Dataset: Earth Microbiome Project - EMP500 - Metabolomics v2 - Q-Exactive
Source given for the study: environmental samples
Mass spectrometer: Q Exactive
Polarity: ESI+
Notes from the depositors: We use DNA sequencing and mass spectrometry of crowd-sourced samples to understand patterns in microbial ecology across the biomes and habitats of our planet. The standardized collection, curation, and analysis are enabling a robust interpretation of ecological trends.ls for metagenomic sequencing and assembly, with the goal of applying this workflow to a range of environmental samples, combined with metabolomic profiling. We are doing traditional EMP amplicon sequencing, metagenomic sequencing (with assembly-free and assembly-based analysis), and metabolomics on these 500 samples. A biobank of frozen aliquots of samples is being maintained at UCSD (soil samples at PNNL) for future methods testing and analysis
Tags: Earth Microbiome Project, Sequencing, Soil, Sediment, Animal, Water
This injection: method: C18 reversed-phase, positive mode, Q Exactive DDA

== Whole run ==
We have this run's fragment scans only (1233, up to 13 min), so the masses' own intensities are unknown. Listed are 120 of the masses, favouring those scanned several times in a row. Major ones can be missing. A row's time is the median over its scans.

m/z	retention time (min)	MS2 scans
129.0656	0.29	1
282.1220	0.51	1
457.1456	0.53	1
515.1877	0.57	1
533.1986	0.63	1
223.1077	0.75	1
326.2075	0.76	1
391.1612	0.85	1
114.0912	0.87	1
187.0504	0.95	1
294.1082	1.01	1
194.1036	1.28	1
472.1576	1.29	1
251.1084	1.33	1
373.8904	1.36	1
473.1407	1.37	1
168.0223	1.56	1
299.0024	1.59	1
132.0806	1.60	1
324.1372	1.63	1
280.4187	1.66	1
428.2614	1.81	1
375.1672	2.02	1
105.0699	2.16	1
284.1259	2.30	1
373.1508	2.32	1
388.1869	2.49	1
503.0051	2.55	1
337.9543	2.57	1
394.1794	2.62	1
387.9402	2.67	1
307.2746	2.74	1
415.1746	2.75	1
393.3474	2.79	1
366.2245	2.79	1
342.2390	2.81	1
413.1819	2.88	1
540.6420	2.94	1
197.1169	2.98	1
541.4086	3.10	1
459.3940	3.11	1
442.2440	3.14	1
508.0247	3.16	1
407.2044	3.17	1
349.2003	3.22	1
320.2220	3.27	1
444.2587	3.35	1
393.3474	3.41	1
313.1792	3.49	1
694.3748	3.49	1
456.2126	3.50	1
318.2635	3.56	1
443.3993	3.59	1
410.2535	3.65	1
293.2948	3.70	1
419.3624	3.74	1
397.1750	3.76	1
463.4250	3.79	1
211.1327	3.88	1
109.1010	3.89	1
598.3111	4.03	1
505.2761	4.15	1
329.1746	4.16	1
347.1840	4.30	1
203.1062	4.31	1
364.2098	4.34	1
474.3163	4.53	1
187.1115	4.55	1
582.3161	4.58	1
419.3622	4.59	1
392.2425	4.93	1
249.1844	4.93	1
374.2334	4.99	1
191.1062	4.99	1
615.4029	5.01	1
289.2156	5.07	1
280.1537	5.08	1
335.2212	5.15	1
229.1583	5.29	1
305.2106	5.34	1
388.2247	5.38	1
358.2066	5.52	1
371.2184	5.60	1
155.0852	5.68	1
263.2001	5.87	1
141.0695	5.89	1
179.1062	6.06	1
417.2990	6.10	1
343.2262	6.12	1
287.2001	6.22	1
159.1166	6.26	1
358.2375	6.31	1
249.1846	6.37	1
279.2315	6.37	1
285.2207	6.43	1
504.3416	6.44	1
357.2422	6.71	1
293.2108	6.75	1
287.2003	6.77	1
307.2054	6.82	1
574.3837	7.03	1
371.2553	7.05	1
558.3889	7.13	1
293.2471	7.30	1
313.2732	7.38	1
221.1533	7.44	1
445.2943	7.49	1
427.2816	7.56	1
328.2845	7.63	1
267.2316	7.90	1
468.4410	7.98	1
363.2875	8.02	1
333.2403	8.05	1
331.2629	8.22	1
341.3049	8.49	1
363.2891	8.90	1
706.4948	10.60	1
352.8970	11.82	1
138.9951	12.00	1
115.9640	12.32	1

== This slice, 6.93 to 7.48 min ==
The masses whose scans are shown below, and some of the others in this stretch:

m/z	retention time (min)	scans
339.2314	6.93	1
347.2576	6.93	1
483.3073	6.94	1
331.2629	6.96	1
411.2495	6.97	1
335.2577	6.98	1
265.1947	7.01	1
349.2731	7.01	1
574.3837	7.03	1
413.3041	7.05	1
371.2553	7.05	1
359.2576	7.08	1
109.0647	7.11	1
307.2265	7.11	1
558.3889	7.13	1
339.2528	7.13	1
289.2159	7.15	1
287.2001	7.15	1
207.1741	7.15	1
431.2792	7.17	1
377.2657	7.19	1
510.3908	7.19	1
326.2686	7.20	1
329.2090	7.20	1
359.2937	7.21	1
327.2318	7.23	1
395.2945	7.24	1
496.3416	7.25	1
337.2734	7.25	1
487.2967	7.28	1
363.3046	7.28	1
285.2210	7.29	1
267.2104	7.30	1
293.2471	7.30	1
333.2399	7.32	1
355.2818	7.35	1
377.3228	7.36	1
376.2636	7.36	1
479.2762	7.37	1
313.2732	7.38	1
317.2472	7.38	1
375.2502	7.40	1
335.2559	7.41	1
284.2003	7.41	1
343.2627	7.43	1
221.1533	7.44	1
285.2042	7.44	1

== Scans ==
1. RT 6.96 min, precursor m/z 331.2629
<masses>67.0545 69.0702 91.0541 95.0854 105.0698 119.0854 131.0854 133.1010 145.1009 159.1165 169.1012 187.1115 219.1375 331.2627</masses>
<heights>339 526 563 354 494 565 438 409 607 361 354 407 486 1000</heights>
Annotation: Composition C22H35O2+; not identified further. (p = 1.00).
Annotated peaks:
67.0545 C5H7+
69.0702 C5H9+
91.0541 C7H7+
95.0854 C7H11+
105.0698 C8H9+
119.0854 C9H11+
133.1010 C10H13+
145.1009 C11H13+
159.1165 C12H15+
169.1012 C13H13+
187.1115 C13H15O+
219.1375 C14H19O2+
331.2627 C22H35O2+ (precursor)

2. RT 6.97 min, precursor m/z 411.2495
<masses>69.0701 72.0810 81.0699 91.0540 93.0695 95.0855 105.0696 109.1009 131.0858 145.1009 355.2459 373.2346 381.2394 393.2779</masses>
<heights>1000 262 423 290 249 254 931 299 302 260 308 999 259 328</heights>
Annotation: Neutral losses: CH2O to 381.2394. Low-mass fragments fit 145.1009 C11H13+, 109.1009 C8H13+, 105.0696 C8H9+, 95.0855 C7H11+, 93.0695 C7H9+, 91.0540 C7H7+, 81.0699 C6H9+, 72.0810 C4H10N+, 69.0701 C5H9+. Often a marker: 91.0540 (benzyl or tropylium); isomers are possible. No confident formula. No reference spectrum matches.

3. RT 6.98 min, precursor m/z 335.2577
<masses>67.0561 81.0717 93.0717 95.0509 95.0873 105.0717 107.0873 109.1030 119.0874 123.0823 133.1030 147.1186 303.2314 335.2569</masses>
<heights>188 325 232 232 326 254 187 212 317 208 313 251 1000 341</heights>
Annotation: Composition C21H35O3+; not identified further. This scan alone may not settle the call. Some main peaks are unassigned, so the spectrum may be mixed.

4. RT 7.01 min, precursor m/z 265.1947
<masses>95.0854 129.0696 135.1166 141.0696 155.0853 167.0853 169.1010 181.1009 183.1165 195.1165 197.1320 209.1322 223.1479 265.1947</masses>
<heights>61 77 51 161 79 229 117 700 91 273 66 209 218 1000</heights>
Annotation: Composition C20H25+; not identified further. (p = 0.99).
Annotated peaks:
95.0854 C7H11+
129.0696 C10H9+
135.1166 C10H15+
141.0696 C11H9+
155.0853 C12H11+
167.0853 C13H11+
169.1010 C13H13+
181.1009 C14H13+
183.1165 C14H15+
195.1165 C15H15+
197.1320 C15H17+
209.1322 C16H17+
223.1479 C17H19+
265.1947 C20H25+ (precursor)

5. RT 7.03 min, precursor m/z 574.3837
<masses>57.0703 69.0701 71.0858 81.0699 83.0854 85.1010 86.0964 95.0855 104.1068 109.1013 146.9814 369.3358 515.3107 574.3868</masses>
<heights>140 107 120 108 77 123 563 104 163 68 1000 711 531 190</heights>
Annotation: C28H58NNaO7P+; most likely C28H58NO7P as [M+Na]+. No structure assigned. (p = 0.84). Class: Glycerophospholipids.
Chance of each structure for C28H58NO7P [M+Na]+:
CC(C)CCCCCCCCCCCCCC(C)CC(=O)OCC(O)COP(=O)([O-])OCC[N+](C)(C)C, p=0.25
CCCCCCCCCCCCCCCCOC(C)(C)C(COP(=O)([O-])OCC[N+](C)(C)C)OC(C)=O, p=0.08
other, p=0.67
Annotated peaks:
57.0703 C4H9+
69.0701 C5H9+
71.0858 C5H11+
81.0699 C6H9+
83.0854 C6H11+
85.1010 C6H13+
86.0964 C5H12N+
95.0855 C7H11+
104.1068 C5H14NO+
109.1013 C8H13+
146.9814 C2H5NaO4P+
369.3358 C23H45O3+
515.3107 C25H49NaO7P+
574.3868 C28H58NNaO7P+ (precursor)

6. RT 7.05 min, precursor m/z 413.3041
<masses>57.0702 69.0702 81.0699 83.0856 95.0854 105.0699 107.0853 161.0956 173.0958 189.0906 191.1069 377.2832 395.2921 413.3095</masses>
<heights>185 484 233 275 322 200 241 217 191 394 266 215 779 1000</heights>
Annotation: Neutral losses: 2 H2O to 377.2832. Low-mass fragments fit 107.0853 C8H11+, 105.0699 C8H9+, 95.0854 C7H11+, 83.0856 C6H11+, 81.0699 C6H9+, 69.0702 C5H9+, 57.0702 C4H9+. No confident formula. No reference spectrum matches.

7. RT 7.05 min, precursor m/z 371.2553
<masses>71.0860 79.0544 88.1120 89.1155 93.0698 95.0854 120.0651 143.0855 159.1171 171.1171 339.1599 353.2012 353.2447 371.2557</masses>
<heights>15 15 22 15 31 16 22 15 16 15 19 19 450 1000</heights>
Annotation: Composition C22H36NaO3+; not identified further. This ion alone may not settle the call. (p = 0.98).
Annotated peaks:
93.0698 C7H9+
353.2447 C22H34NaO2+
371.2557 C22H36NaO3+ (precursor)

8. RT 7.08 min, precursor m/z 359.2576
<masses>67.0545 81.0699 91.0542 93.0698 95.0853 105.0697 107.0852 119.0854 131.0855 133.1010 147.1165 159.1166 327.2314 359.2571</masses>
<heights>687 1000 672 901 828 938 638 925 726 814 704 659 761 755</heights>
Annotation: Composition C23H35O3+; not identified further. (p = 1.00).
Annotated peaks:
67.0545 C5H7+
81.0699 C6H9+
91.0542 C7H7+
93.0698 C7H9+
95.0853 C7H11+
105.0697 C8H9+
107.0852 C8H11+
119.0854 C9H11+
133.1010 C10H13+
147.1165 C11H15+
159.1166 C12H15+
327.2314 C22H31O2+
359.2571 C23H35O3+ (precursor)

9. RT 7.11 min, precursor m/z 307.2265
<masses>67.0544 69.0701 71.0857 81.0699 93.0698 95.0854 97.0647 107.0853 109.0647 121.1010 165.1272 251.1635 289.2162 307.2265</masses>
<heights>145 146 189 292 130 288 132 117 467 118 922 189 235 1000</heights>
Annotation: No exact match. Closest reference: FA 18:3;O2 ([M+H-H2O]+ 293.2111), shifted by +14.0157 (+CH2). Ion formula C19H31O3+. The formula is firmer than the structure.
Annotated peaks:
67.0544 C5H7+
69.0701 C5H9+
71.0857 C5H11+
81.0699 C6H9+
93.0698 C7H9+
95.0854 C7H11+
97.0647 C6H9O+
107.0853 C8H11+
109.0647 C7H9O+
121.1010 C9H13+
165.1272 C11H17O+
289.2162 C19H29O2+
307.2265 C19H31O3+ (precursor)

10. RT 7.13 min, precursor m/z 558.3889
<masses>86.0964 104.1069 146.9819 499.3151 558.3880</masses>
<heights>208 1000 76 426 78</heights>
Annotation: C28H58NNaO6P+; most likely C28H58NO6P as [M+Na]+. No structure assigned. (p = 0.99). Class: Glycerophospholipids.
Annotated peaks:
86.0964 C5H12N+
104.1069 C5H14NO+
146.9819 C2H5NaO4P+
499.3151 C25H49NaO6P+
558.3880 C28H58NNaO6P+ (precursor)

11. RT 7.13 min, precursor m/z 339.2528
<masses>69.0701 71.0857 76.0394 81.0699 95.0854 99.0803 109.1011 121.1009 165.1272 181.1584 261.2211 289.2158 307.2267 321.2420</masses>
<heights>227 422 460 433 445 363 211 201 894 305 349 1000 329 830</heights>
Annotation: C20H35O4+; most likely C20H34O4 as [M+H]+. No structure assigned. (p = 0.96).
Annotated peaks:
69.0701 C5H9+
71.0857 C5H11+
81.0699 C6H9+
95.0854 C7H11+
99.0803 C6H11O+
109.1011 C8H13+
121.1009 C9H13+
165.1272 C11H17O+
181.1584 C12H21O+
261.2211 C18H29O+
289.2158 C19H29O2+
307.2267 C19H31O3+
321.2420 C20H33O3+

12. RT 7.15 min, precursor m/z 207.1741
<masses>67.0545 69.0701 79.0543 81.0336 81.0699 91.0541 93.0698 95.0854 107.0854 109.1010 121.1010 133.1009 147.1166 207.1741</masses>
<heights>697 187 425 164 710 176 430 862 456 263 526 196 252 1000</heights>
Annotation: Composition C14H23O+; not identified further. (p = 1.00).
Annotated peaks:
67.0545 C5H7+
69.0701 C5H9+
79.0543 C6H7+
81.0336 C5H5O+
81.0699 C6H9+
91.0541 C7H7+
93.0698 C7H9+
95.0854 C7H11+
107.0854 C8H11+
109.1010 C8H13+
121.1010 C9H13+
133.1009 C10H13+
147.1166 C11H15+
207.1741 C14H23O+ (precursor)

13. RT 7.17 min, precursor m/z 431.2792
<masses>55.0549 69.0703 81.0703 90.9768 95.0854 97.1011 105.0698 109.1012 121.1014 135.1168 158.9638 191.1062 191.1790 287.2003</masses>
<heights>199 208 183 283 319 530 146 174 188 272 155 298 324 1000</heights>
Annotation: Tentative composition C26H39O5+. (p = 0.63).
Annotated peaks:
55.0549 C4H7+
69.0703 C5H9+
81.0703 C6H9+
95.0854 C7H11+
97.1011 C7H13+
105.0698 C8H9+
109.1012 C8H13+
121.1014 C9H13+
135.1168 C10H15+
191.1062 C12H15O2+
191.1790 C14H23+
287.2003 C19H27O2+

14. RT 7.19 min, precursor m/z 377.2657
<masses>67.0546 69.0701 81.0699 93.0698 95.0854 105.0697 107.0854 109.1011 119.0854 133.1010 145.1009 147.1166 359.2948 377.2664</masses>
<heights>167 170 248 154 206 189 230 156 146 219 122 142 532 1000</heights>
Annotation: Tentative composition C21H38NaO4+. This ion alone may not settle the call. (p = 0.73).
Annotated peaks:
67.0546 C5H7+
69.0701 C5H9+
81.0699 C6H9+
93.0698 C7H9+
95.0854 C7H11+
105.0697 C8H9+
107.0854 C8H11+
109.1011 C8H13+
119.0854 C9H11+
133.1010 C10H13+
145.1009 C11H13+
147.1166 C11H15+
377.2664 C21H38NaO4+ (precursor)

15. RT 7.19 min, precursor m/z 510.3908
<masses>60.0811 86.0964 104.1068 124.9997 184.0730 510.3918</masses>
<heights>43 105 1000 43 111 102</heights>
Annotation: C26H57NO6P+; most likely C26H56NO6P as [M+H]+. No structure assigned. (p = 0.91). Class: Glycerophospholipids.
Annotated peaks:
60.0811 C3H10N+
86.0964 C5H12N+
104.1068 C5H14NO+
124.9997 C2H6O4P+
184.0730 C5H15NO4P+
510.3918 C26H57NO6P+ (precursor)

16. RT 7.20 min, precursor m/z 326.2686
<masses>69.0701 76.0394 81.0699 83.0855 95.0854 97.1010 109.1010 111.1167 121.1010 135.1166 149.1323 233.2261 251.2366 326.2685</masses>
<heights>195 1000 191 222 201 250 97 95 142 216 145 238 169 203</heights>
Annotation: Likely the lipid FA 17:1 amide of glycine (C19H35NO3, [M+H]+). (p = 0.76).
Annotated peaks:
69.0701 C5H9+
76.0394 C2H6NO2+
81.0699 C6H9+
83.0855 C6H11+
95.0854 C7H11+
97.1010 C7H13+
109.1010 C8H13+
111.1167 C8H15+
121.1010 C9H13+
135.1166 C10H15+
149.1323 C11H17+
233.2261 C17H29+
251.2366 C17H31O+
326.2685 C19H36NO3+ (precursor)

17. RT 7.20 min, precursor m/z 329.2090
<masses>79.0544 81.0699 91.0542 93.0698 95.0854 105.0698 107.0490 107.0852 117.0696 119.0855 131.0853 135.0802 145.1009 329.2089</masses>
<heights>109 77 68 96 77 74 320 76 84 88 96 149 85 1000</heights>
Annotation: Composition C21H29O3+; not identified further. (p = 1.00).
Annotated peaks:
79.0544 C6H7+
81.0699 C6H9+
91.0542 C7H7+
93.0698 C7H9+
95.0854 C7H11+
105.0698 C8H9+
107.0490 C7H7O+
107.0852 C8H11+
117.0696 C9H9+
119.0855 C9H11+
135.0802 C9H11O+
145.1009 C11H13+
329.2089 C21H29O3+ (precursor)

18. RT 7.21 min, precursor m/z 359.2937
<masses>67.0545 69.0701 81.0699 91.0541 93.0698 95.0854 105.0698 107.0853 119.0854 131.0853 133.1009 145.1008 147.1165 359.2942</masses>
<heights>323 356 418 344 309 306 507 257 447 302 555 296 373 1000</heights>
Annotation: Composition C24H39O2+; not identified further. (p = 1.00).
Annotated peaks:
67.0545 C5H7+
69.0701 C5H9+
81.0699 C6H9+
91.0541 C7H7+
93.0698 C7H9+
95.0854 C7H11+
105.0698 C8H9+
107.0853 C8H11+
119.0854 C9H11+
133.1009 C10H13+
145.1008 C11H13+
147.1165 C11H15+
359.2942 C24H39O2+ (precursor)

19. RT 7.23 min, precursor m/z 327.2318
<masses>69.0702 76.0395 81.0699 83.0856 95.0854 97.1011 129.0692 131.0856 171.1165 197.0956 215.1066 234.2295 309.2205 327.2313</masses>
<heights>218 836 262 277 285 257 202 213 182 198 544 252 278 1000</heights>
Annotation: Tentative composition C22H31O2+. (p = 0.79).
Annotated peaks:
69.0702 C5H9+
81.0699 C6H9+
83.0856 C6H11+
95.0854 C7H11+
97.1011 C7H13+
129.0692 C10H9+
171.1165 C13H15+
197.0956 C14H13O+
215.1066 C14H15O2+
309.2205 C22H29O+
327.2313 C22H31O2+ (precursor)

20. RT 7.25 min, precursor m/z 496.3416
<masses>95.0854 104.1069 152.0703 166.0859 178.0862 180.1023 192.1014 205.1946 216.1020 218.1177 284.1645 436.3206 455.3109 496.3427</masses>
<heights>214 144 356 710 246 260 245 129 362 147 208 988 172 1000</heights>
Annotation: Composition C31H46NO4+; not identified further. (p = 0.99).
Annotated peaks:
95.0854 C7H11+
104.1069 C5H14NO+
152.0703 C8H10NO2+
166.0859 C9H12NO2+
178.0862 C10H12NO2+
180.1023 C10H14NO2+
192.1014 C11H14NO2+
205.1946 C15H25+
216.1020 C13H14NO2+
218.1177 C13H16NO2+
284.1645 C18H22NO2+
436.3206 C29H42NO2+
496.3427 C31H46NO4+ (precursor)

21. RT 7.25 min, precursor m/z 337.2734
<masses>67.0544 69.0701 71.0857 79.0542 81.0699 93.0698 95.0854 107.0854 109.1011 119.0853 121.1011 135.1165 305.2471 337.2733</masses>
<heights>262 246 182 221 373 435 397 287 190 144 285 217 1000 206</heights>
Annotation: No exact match. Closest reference: FA 18:1;O methyl ester ([M+H-H2O]+ 295.2632), shifted by +42.0106 (+C2H2O). That gives C21H37O3+. Suggests an acetyl group added. The formula is firmer than the structure.
Annotated peaks:
67.0544 C5H7+
69.0701 C5H9+
71.0857 C5H11+
79.0542 C6H7+
81.0699 C6H9+
93.0698 C7H9+
95.0854 C7H11+
107.0854 C8H11+
109.1011 C8H13+
119.0853 C9H11+
121.1011 C9H13+
135.1165 C10H15+
305.2471 C20H33O2+
337.2733 C21H37O3+ (precursor)

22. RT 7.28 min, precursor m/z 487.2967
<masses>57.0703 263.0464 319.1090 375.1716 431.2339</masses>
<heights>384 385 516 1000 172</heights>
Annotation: [M+H]+ of C29H43O4P; best candidate, uncertain: CC(C)(C)c1cc2c(c(C(C)(C)C)c1)OP(=O)(O)Oc1c(cc(C(C)(C)C)cc1C(C)(C)C)C2. (p = 0.54). Class: Organic phosphoric acids and derivatives.
Chance of each structure for C29H43O4P [M+H]+:
CC(C)(C)c1cc2c(c(C(C)(C)C)c1)OP(=O)(O)Oc1c(cc(C(C)(C)C)cc1C(C)(C)C)C2, p=0.54
CC(C)(C)c1ccc2c(C(C)(C)C)c1Cc1c(C(C)(C)C)ccc(c1C(C)(C)C)OP(=O)(O)O2, p=0.04
COP1(=O)Oc2c(cc(C(C)(C)C)cc2C(C)(C)C)-c2cc(C(C)(C)C)cc(C(C)(C)C)c2O1, p=0.04
CC(C)(C)c1cc2c(c(C(C)(C)C)c1)Cc1c(cc(C(C)(C)C)cc1C(C)(C)C)OP(=O)(O)O2, p=0.04
other, p=0.34
Annotated peaks:
57.0703 C4H9+
263.0464 C13H12O4P+
319.1090 C17H20O4P+
375.1716 C21H28O4P+
431.2339 C25H36O4P+

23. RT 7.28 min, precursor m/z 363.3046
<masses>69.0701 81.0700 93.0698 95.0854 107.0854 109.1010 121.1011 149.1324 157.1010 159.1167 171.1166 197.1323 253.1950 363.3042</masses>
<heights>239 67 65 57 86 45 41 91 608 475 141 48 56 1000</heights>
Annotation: Tentative composition C27H39+. (p = 0.87).
Annotated peaks:
69.0701 C5H9+
81.0700 C6H9+
93.0698 C7H9+
95.0854 C7H11+
107.0854 C8H11+
109.1010 C8H13+
121.1011 C9H13+
149.1324 C11H17+
157.1010 C12H13+
159.1167 C12H15+
171.1166 C13H15+
197.1323 C15H17+
253.1950 C19H25+
363.3042 C27H39+ (precursor)

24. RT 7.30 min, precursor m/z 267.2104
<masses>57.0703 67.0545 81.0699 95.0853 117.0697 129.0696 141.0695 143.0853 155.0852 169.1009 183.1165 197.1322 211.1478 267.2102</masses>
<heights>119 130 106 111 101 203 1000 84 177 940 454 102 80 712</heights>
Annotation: Composition C20H27+; not identified further. (p = 0.98).
Annotated peaks:
57.0703 C4H9+
67.0545 C5H7+
81.0699 C6H9+
95.0853 C7H11+
117.0697 C9H9+
129.0696 C10H9+
141.0695 C11H9+
143.0853 C11H11+
155.0852 C12H11+
169.1009 C13H13+
183.1165 C14H15+
197.1322 C15H17+
211.1478 C16H19+
267.2102 C20H27+ (precursor)

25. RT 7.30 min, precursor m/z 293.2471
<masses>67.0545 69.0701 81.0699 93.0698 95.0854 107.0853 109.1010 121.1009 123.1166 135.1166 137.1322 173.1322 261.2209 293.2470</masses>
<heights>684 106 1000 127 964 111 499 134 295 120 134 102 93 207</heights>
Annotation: A weak lead: FA 18:3 methyl ester, C19H32O2, [M+H]+. (p = 0.59).
Annotated peaks:
67.0545 C5H7+
69.0701 C5H9+
81.0699 C6H9+
93.0698 C7H9+
95.0854 C7H11+
107.0853 C8H11+
109.1010 C8H13+
121.1009 C9H13+
123.1166 C9H15+
135.1166 C10H15+
137.1322 C10H17+
261.2209 C18H29O+
293.2470 C19H33O2+ (precursor)

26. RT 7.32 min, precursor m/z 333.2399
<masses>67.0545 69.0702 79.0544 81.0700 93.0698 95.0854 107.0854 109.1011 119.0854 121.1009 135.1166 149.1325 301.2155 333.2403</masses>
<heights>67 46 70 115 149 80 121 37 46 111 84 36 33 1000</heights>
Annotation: A weak lead: FA 18:2;O methyl ester, C19H34O3, [M+Na]+. This ion alone may not settle the call. (p = 0.52).
Annotated peaks:
67.0545 C5H7+
69.0702 C5H9+
79.0544 C6H7+
81.0700 C6H9+
93.0698 C7H9+
95.0854 C7H11+
107.0854 C8H11+
109.1011 C8H13+
119.0854 C9H11+
121.1009 C9H13+
135.1166 C10H15+
149.1325 C11H17+
333.2403 C19H34NaO3+ (precursor)

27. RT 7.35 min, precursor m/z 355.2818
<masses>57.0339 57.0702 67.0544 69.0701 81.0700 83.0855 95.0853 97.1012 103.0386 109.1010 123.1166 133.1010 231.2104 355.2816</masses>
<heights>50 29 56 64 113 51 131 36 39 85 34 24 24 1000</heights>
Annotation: [M+Na]+ of C19H40O4; a weak lead is 2-[2-(2-tridecoxyethoxy)ethoxy]ethanol, CCCCCCCCCCCCCOCCOCCOCCO or something close to it. (p = 0.55). Class: Organooxygen compounds. This ion alone may not settle the call.
Annotated peaks:
57.0339 C3H5O+
57.0702 C4H9+
67.0544 C5H7+
69.0701 C5H9+
81.0700 C6H9+
83.0855 C6H11+
95.0853 C7H11+
97.1012 C7H13+
103.0386 C4H7O3+
109.1010 C8H13+
123.1166 C9H15+
133.1010 C10H13+
231.2104 C17H27+
355.2816 C19H40NaO4+ (precursor)

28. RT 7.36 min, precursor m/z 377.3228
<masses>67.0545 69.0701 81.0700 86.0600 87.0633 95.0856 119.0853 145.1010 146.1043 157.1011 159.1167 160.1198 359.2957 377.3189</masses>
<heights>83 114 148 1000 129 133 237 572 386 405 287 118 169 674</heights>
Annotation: Low-mass fragments fit 159.1167 C12H15+, 157.1011 C12H13+, 145.1010 C11H13+, 119.0853 C9H11+, 95.0856 C7H11+, 86.0600 C4H8NO+, 81.0700 C6H9+, 69.0701 C5H9+, 67.0545 C5H7+. No confident formula. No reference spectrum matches.

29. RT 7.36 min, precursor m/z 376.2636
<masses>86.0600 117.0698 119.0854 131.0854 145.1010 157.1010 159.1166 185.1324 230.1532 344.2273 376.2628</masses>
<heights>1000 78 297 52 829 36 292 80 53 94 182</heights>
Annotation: Tentative composition C26H34NO+. (p = 0.58).
Annotated peaks:
86.0600 C4H8NO+
117.0698 C9H9+
119.0854 C9H11+
145.1010 C11H13+
159.1166 C12H15+
185.1324 C14H17+
230.1532 C15H20NO+
376.2628 C26H34NO+ (precursor)

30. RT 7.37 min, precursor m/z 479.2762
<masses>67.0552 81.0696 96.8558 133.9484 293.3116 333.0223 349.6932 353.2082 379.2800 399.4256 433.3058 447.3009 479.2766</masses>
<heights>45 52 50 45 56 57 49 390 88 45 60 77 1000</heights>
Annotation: Composition C28H40NaO5+; not identified further. This ion alone may not settle the call.

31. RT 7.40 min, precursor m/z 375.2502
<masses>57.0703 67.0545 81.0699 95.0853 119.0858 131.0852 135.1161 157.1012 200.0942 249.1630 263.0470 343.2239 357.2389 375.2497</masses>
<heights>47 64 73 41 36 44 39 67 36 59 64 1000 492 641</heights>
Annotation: C21H36NaO4+; most likely C21H36O4 as [M+Na]+. No structure assigned. (p = 0.94).
Annotated peaks:
57.0703 C4H9+
67.0545 C5H7+
81.0699 C6H9+
95.0853 C7H11+
157.1012 C12H13+
343.2239 C20H32NaO3+
357.2389 C21H34NaO3+
375.2497 C21H36NaO4+ (precursor)

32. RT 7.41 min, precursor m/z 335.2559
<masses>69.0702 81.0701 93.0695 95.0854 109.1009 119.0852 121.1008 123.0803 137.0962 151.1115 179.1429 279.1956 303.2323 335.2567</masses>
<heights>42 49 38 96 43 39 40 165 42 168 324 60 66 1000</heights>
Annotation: Low-mass fragments fit 151.1115 C10H15O+, 123.0803 C8H11O+, 121.1008 C9H13+, 119.0852 C9H11+, 109.1009 C8H13+, 95.0854 C7H11+, 93.0695 C7H9+, 81.0701 C6H9+, 69.0702 C5H9+. Tentative formulas, best first: C19H36NaO3+ 0.10. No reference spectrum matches.

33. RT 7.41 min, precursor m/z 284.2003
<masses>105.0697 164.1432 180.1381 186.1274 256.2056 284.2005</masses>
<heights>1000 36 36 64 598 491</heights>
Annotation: C19H26NO+; most likely C19H25NO as [M+H]+. No structure assigned. (p = 0.84).
Annotated peaks:
105.0697 C8H9+
186.1274 C13H16N+
256.2056 C18H26N+
284.2005 C19H26NO+ (precursor)

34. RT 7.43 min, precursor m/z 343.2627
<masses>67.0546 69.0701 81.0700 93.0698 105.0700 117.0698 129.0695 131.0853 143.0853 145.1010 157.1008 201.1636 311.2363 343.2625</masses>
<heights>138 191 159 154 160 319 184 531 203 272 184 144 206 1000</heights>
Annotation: Composition C23H35O2+; not identified further. (p = 1.00).
Annotated peaks:
67.0546 C5H7+
69.0701 C5H9+
81.0700 C6H9+
93.0698 C7H9+
105.0700 C8H9+
117.0698 C9H9+
129.0695 C10H9+
143.0853 C11H11+
145.1010 C11H13+
157.1008 C12H13+
201.1636 C15H21+
311.2363 C22H31O+
343.2625 C23H35O2+ (precursor)

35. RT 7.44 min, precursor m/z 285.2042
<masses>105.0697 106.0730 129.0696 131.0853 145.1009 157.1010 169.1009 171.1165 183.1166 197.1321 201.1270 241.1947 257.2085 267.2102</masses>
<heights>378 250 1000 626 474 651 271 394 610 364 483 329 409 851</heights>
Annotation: Tentative composition C19H26NO+. The selected precursor is its M+1 isotope peak. (p = 0.85)

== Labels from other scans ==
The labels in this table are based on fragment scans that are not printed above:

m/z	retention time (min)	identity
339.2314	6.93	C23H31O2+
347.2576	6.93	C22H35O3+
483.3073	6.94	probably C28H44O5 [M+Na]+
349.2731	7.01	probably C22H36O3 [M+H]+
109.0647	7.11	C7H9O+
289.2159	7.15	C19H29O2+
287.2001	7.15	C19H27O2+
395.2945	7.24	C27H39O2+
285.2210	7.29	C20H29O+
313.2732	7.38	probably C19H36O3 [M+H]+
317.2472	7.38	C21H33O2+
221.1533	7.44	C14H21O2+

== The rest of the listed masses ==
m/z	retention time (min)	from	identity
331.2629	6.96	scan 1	C22H35O2+
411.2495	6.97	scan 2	not assigned
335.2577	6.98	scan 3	probably C21H35O3+ (the spectrum may be mixed)
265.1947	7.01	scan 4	C20H25+
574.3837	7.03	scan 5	probably C28H58NO7P [M+Na]+
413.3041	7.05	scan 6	not assigned
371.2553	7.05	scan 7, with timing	probably [M+Na]+ of the molecule that gives 349.2731 (C22H36O3)
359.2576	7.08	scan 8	C23H35O3+
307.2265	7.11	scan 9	C19H31O3+
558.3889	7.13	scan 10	probably C28H58NO6P [M+Na]+
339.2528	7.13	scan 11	probably C20H34O4 [M+H]+
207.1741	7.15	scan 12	C14H23O+
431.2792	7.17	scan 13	tentatively C26H39O5+
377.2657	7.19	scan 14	tentatively C21H38NaO4+
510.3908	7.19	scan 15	probably C26H56NO6P [M+H]+
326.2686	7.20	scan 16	likely FA 17:1 amide of glycine, C19H35NO3 [M+H]+
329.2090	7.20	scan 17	C21H29O3+
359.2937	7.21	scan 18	C24H39O2+
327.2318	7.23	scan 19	tentatively C22H31O2+
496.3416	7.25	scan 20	C31H46NO4+
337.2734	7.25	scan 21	C21H37O3+
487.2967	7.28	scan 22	tentatively CC(C)(C)c1cc2c(c(C(C)(C)C)c1)OP(=O)(O)Oc1c(cc(C(C)(C)C)cc1C(C)(C)C)C2, C29H43O4P [M+H]+, usually a lab contaminant
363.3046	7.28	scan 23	tentatively C27H39+
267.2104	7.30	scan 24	C20H27+
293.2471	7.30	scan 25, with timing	tentatively FA 18:3 methyl ester, C19H32O2 [M+H]+, though it may just be [M+H-H2O]+ of the molecule that gives 333.2399 (tentatively FA 18:2;O methyl ester)
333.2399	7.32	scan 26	tentatively FA 18:2;O methyl ester, C19H34O3 [M+Na]+
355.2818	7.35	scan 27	tentatively 2-[2-(2-tridecoxyethoxy)ethoxy]ethanol or an isomer, C19H40O4 [M+Na]+, usually a lab contaminant
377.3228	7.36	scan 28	not assigned
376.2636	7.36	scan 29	tentatively C26H34NO+
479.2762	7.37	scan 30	probably C28H40NaO5+
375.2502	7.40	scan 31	probably C21H36O4 [M+Na]+
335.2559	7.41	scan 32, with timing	probably [M+Na]+ of the molecule that gives 313.2732 (C19H36O3)
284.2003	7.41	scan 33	probably C19H25NO [M+H]+
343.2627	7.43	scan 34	C23H35O2+
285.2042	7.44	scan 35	perhaps an isotope peak of C19H26NO+

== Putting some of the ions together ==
- At 7.01 min, 2 masses probably come from one molecule, C22H36O3: 349.2731 [M+H]+ and 371.2553 [M+Na]+.
- At 7.38 min, 2 masses probably come from one molecule, C19H36O3: 313.2732 [M+H]+ and 335.2559 [M+Na]+.